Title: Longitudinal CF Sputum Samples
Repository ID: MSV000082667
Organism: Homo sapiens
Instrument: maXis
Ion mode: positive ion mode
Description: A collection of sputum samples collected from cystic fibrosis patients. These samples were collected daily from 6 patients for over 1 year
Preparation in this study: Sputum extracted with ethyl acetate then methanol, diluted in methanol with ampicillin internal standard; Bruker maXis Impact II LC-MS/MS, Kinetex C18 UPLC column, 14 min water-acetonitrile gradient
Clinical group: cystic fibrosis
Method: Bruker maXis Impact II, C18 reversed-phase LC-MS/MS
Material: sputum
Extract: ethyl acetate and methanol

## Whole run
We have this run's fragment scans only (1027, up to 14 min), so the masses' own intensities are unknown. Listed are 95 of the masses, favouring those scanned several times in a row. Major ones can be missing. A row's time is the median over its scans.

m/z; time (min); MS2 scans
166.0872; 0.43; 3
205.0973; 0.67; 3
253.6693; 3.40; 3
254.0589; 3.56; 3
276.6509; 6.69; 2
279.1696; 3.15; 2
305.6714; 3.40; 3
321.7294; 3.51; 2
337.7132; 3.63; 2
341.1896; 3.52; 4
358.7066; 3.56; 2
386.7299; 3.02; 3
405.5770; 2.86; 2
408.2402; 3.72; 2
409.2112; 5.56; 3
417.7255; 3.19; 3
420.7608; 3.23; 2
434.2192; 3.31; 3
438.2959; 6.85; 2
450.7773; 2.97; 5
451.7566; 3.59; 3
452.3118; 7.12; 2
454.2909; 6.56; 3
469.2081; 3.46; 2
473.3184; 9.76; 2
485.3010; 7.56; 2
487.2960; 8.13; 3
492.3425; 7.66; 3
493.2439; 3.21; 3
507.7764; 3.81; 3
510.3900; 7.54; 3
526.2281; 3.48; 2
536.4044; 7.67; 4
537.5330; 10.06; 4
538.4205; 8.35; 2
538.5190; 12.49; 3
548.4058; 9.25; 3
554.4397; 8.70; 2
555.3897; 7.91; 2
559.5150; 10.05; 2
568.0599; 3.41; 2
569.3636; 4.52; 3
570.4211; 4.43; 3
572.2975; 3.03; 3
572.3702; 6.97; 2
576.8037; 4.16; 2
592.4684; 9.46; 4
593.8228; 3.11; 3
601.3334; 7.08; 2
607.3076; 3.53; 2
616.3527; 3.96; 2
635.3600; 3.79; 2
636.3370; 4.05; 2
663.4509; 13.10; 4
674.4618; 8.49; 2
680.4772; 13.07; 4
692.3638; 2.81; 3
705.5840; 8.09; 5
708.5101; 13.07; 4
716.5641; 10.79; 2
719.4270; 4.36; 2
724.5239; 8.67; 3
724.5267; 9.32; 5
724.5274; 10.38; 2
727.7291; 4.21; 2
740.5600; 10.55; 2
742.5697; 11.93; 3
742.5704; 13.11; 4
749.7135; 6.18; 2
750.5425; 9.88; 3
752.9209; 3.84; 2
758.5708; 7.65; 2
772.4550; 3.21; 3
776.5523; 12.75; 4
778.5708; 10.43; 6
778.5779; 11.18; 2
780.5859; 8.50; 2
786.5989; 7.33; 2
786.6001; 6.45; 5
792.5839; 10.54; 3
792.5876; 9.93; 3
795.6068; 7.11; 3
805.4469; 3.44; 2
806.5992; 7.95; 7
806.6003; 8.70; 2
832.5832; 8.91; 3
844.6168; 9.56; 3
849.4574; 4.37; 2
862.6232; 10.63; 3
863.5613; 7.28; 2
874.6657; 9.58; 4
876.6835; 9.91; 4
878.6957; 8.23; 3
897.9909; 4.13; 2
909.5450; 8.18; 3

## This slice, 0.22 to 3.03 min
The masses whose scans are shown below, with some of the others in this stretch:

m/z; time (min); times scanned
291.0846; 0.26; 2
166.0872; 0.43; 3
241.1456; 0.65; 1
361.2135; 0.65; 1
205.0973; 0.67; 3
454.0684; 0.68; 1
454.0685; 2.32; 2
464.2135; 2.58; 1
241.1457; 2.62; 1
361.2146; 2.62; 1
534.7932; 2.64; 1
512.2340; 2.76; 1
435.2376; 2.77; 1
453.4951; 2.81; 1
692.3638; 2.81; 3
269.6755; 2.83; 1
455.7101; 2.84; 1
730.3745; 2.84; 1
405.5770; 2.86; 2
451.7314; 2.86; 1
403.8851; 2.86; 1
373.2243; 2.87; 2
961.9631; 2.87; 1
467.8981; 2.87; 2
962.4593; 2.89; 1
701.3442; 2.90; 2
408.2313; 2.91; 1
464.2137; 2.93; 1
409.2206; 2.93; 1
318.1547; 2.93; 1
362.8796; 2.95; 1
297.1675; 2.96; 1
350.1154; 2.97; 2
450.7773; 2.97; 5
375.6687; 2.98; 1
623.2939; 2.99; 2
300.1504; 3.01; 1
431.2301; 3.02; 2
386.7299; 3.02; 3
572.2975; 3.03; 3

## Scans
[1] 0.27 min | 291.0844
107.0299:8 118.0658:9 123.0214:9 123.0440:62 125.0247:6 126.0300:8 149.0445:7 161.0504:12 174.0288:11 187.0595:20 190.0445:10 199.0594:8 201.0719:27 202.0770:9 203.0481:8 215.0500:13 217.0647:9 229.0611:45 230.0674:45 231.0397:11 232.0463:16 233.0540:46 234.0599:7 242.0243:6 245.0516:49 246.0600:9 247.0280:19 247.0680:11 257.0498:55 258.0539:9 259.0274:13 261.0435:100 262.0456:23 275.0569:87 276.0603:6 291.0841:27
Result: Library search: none. No confident formula. Low-mass fragments fit 123.0440 C7H7O2+, 118.0658 C8H8N+.

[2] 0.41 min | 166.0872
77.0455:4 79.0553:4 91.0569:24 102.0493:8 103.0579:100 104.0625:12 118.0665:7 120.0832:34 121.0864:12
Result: Ion formula probably C9H12NO2+. Some main peaks are unassigned, so the spectrum may be mixed.

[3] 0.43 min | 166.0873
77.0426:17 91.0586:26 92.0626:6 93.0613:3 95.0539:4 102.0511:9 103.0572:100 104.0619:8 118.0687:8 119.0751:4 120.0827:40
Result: Ion formula probably C9H12NO2+. Some main peaks are unassigned, so the spectrum may be mixed.

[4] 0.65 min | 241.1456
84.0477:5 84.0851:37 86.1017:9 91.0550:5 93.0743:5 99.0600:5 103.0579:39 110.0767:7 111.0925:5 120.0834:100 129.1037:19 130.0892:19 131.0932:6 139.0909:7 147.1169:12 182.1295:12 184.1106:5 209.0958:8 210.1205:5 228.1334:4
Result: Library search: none. No confident formula. Low-mass fragments fit 147.1169 C11H15+, 91.0550 C7H7+.

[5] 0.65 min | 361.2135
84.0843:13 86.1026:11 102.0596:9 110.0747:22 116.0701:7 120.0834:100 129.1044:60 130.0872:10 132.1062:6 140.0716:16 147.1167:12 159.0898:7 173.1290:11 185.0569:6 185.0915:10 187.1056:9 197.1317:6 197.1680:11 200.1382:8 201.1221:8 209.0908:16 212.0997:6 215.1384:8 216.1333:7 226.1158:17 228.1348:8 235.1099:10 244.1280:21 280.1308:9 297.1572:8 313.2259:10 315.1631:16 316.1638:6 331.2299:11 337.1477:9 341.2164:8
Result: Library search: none. No confident formula. Low-mass fragments fit 147.1167 C11H15+, 116.0701 C5H10NO2+.

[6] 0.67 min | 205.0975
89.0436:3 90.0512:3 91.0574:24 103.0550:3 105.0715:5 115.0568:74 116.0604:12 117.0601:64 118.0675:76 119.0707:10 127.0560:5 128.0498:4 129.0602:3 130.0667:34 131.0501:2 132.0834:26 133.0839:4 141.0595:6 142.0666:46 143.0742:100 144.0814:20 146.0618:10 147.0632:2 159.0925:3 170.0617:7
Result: Ion formula probably C11H13N2O2+. A better scan would help confirm this. Some main peaks are unassigned, so the spectrum may be mixed.

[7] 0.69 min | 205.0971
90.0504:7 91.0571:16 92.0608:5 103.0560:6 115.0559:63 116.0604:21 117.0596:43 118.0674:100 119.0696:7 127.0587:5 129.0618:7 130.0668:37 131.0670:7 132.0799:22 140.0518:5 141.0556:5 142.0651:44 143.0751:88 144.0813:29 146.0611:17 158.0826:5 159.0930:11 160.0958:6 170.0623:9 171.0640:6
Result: Ion formula probably C11H13N2O2+. A better scan would help confirm this. Some main peaks are unassigned, so the spectrum may be mixed.

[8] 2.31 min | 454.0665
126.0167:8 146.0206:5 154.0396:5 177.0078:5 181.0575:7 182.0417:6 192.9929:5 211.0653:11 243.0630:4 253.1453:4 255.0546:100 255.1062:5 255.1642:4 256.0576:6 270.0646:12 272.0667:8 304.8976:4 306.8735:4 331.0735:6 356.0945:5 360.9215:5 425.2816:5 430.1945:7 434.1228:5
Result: [M+H]+ of C13H19N5O9S2; best candidate, uncertain: SQ 26, CC(NS(=O)(=O)O)C(NC(=O)C(=NOC(C)(C)C(=O)O)c1csc(N)n1)C(=O)O. A better scan would help confirm this.
Fragment ions:
255.0546 C9H11N4O3S+
211.0653 C8H11N4OS+
182.0417 C4H12N3OS2+
Candidates for C13H19N5O9S2 [M+H]+, with the chance of each:
SQ 26, CC(NS(=O)(=O)O)C(NC(=O)C(=NOC(C)(C)C(=O)O)c1csc(N)n1)C(=O)O, p=52%
something else, p=48%

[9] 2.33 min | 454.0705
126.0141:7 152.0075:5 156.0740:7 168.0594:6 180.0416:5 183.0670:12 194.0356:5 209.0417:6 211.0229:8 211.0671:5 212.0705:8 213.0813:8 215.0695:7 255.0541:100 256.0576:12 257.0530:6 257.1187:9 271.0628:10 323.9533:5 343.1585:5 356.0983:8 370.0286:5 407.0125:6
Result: [M+H]+ of C13H19N5O9S2; best candidate, uncertain: SQ 26, CC(NS(=O)(=O)O)C(NC(=O)C(=NOC(C)(C)C(=O)O)c1csc(N)n1)C(=O)O. A better scan would help confirm this.
Fragment ions:
370.0286 C12H12N5O5S2+
257.0530 C9H13N4OS2+
211.0229 C9H7O6+
209.0417 C6H13N2O2S2+
168.0594 C7H10N3S+
Candidates for C13H19N5O9S2 [M+H]+, with the chance of each:
SQ 26, CC(NS(=O)(=O)O)C(NC(=O)C(=NOC(C)(C)C(=O)O)c1csc(N)n1)C(=O)O, p=51%
something else, p=49%

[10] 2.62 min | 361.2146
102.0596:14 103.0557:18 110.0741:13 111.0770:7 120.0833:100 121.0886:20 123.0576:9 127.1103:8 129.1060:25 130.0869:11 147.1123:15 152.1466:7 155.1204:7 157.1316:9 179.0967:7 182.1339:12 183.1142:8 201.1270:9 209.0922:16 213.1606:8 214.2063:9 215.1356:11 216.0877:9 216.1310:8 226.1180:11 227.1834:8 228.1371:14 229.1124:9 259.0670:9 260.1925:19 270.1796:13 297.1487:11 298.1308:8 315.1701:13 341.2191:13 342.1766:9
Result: Likely formula C17H32N2O4S ([M+H]+, ion C17H33N2O4S+).

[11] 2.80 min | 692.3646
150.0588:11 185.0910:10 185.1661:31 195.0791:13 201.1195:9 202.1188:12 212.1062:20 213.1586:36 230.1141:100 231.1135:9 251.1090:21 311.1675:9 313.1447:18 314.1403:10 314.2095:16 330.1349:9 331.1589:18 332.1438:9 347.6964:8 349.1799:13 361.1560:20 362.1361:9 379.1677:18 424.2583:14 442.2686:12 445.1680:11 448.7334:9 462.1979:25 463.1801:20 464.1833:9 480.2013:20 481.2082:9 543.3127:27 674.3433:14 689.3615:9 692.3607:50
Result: Likely formula C29H53N7O10S ([M+H]+, ion C29H54N7O10S+).
Fragment ions:
692.3607 C29H54N7O10S+ (precursor)
480.2013 C19H34N3O9S+
462.1979 C13H32N7O9S+
442.2686 C17H40N5O6S+
424.2583 C17H38N5O5S+
231.1135 C13H15N2O2+
213.1586 C11H21N2O2+
202.1188 C8H16N3O3+
185.0910 C8H13N2O3+
150.0588 C5H12NO2S+
Candidates for C29H53N7O10S [M+H]+, with the chance of each:
CCC(C)C(N)C(=O)NC(C(=O)NC(C(=O)NC(CCC(N)=O)C(=O)NC(C(=O)NC(CCSC)C(=O)O)C(C)O)C(C)O)C(C)C, p=38%
something else, p=62%

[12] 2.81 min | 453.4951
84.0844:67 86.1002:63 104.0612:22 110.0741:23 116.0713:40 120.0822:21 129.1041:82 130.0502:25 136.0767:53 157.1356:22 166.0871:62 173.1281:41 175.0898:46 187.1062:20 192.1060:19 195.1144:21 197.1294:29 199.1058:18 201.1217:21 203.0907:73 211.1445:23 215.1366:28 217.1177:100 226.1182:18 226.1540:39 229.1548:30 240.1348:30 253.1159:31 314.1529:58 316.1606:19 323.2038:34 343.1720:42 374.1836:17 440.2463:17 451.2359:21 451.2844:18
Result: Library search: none. No confident formula. Low-mass fragments fit 130.0502 C5H8NO3+, 116.0713 C5H10NO2+.

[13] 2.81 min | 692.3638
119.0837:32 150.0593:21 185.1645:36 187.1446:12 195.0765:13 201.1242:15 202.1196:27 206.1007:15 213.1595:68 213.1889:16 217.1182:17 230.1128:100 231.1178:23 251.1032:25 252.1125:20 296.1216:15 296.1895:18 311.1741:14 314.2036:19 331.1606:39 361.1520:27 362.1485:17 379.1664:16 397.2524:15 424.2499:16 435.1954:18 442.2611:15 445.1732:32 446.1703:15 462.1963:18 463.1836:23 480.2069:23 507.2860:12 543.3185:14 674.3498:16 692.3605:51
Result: Likely formula C29H53N7O10S ([M+H]+, ion C29H54N7O10S+).
Fragment ions:
692.3605 C29H54N7O10S+ (precursor)
674.3498 C29H52N7O9S+ loss of H2O
446.1703 C17H28N5O7S+
314.2036 C10H28N5O6+
296.1216 C17H18N3S+
230.1128 C9H16N3O4+
213.1595 C11H21N2O2+
201.1242 C9H17N2O3+
195.0765 C9H11N2O3+
187.1446 C9H19N2O2+
185.1645 C10H21N2O+
Candidates for C29H53N7O10S [M+H]+, with the chance of each:
CCC(C)C(N)C(=O)NC(C(=O)NC(C(=O)NC(CCC(N)=O)C(=O)NC(C(=O)NC(CCSC)C(=O)O)C(C)O)C(C)O)C(C)C, p=38%
something else, p=62%

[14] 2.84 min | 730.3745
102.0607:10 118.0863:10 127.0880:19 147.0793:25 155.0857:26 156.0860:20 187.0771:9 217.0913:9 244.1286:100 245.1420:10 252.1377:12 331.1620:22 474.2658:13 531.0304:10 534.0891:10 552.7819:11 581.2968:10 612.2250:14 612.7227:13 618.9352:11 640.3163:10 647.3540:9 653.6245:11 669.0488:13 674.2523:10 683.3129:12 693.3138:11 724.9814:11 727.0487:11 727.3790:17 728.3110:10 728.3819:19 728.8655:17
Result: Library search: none. No confident formula. Low-mass fragments fit 155.0857 C12H11+, 118.0863 C5H12NO2+.

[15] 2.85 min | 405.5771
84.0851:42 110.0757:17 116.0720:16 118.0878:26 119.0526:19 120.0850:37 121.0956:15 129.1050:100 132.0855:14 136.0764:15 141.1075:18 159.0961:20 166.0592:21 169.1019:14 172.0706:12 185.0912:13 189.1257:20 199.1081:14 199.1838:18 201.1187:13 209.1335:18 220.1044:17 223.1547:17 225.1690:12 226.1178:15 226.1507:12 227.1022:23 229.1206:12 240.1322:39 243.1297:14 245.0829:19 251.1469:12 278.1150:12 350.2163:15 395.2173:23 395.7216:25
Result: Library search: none. No confident formula. Low-mass fragments fit 172.0706 C6H10N3O3+, 169.1019 C13H13+, 136.0764 C8H10NO+.

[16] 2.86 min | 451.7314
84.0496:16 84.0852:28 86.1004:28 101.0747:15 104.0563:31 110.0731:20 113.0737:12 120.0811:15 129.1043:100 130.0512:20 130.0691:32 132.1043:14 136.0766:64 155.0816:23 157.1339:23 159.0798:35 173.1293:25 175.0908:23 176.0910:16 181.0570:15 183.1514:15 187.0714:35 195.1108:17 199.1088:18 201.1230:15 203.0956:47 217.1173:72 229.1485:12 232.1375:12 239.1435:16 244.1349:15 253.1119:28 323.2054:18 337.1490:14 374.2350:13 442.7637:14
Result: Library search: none. No confident formula. Low-mass fragments fit 157.1339 C8H17N2O+, 120.0811 C8H10N+.

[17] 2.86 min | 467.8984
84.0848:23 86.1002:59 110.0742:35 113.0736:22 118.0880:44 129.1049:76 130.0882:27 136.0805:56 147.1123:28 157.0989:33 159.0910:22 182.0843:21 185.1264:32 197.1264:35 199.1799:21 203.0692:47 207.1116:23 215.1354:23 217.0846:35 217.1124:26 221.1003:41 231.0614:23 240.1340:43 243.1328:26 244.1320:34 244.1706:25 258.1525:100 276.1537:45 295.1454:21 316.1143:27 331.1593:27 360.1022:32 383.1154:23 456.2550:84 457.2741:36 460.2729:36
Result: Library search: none. No confident formula. Low-mass fragments fit 159.0910 C10H11N2+, 147.1123 C6H15N2O2+.

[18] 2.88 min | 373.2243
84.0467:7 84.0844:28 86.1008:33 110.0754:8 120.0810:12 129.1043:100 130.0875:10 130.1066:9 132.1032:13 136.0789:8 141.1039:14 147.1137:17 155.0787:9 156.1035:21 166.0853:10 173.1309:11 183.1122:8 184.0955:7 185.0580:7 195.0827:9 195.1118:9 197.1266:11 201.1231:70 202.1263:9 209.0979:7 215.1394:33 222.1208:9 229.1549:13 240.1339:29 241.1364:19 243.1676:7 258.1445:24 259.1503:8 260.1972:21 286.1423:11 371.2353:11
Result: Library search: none. No confident formula. Low-mass fragments fit 120.0810 C8H10N+.

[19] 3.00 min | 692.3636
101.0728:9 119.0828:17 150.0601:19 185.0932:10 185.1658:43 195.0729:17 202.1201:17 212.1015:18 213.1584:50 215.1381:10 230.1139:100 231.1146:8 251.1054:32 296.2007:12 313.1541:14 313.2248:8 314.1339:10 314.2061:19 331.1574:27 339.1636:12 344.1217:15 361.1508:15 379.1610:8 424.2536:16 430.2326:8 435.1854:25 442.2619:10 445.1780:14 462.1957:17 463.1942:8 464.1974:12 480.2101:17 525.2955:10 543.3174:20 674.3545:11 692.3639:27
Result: Likely formula C29H53N7O10S ([M+H]+, ion C29H54N7O10S+).
Fragment ions:
692.3639 C29H54N7O10S+ (precursor)
674.3545 C29H52N7O9S+ loss of H2O
464.1974 C17H30N5O10+
430.2326 C15H36N5O7S+
314.2061 C15H28N3O4+
215.1381 C10H19N2O3+
195.0729 C4H11N4O5+
Candidates for C29H53N7O10S [M+H]+, with the chance of each:
CCC(C)C(N)C(=O)NC(C(=O)NC(C(=O)NC(CCC(N)=O)C(=O)NC(C(=O)NC(CCSC)C(=O)O)C(C)O)C(C)O)C(C)C, p=38%
CSCCC(NC(=O)C(NC(=O)C(NC(=O)C(CC(C)C)NC(=O)C(NC(=O)C(N)CCC(N)=O)C(C)O)C(C)C)C(C)O)C(=O)O (in silico), p=4%
CSCCC(NC(=O)C(CC(=O)O)NC(=O)C(NC(=O)C(N)CC(C)C)C(C)C)C(=O)NC(CO)C(=O)NC(CCCCN)C(=O)O, p=3%
something else, p=55%

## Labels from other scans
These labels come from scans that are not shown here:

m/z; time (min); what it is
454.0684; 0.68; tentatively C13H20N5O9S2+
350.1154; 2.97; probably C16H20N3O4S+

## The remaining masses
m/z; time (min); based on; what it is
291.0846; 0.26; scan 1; not assigned
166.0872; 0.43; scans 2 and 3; tentatively C9H12NO2+ (the spectrum may be mixed)
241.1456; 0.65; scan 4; not assigned
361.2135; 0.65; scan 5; not assigned
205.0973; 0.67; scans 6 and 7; tentatively C11H13N2O2+ (the spectrum may be mixed)
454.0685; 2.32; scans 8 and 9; tentatively SQ 26, C13H19N5O9S2 [M+H]+
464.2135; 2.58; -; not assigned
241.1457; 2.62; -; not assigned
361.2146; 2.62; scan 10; probably C17H32N2O4S [M+H]+
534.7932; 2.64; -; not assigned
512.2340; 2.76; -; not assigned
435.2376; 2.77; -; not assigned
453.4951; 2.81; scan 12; not assigned
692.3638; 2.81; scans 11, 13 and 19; probably C29H53N7O10S [M+H]+
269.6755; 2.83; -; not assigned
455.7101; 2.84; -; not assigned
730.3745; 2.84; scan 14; not assigned
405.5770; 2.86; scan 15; not assigned
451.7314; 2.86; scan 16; not assigned
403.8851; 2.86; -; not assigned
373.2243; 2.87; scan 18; not assigned
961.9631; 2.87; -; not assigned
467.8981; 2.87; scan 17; not assigned
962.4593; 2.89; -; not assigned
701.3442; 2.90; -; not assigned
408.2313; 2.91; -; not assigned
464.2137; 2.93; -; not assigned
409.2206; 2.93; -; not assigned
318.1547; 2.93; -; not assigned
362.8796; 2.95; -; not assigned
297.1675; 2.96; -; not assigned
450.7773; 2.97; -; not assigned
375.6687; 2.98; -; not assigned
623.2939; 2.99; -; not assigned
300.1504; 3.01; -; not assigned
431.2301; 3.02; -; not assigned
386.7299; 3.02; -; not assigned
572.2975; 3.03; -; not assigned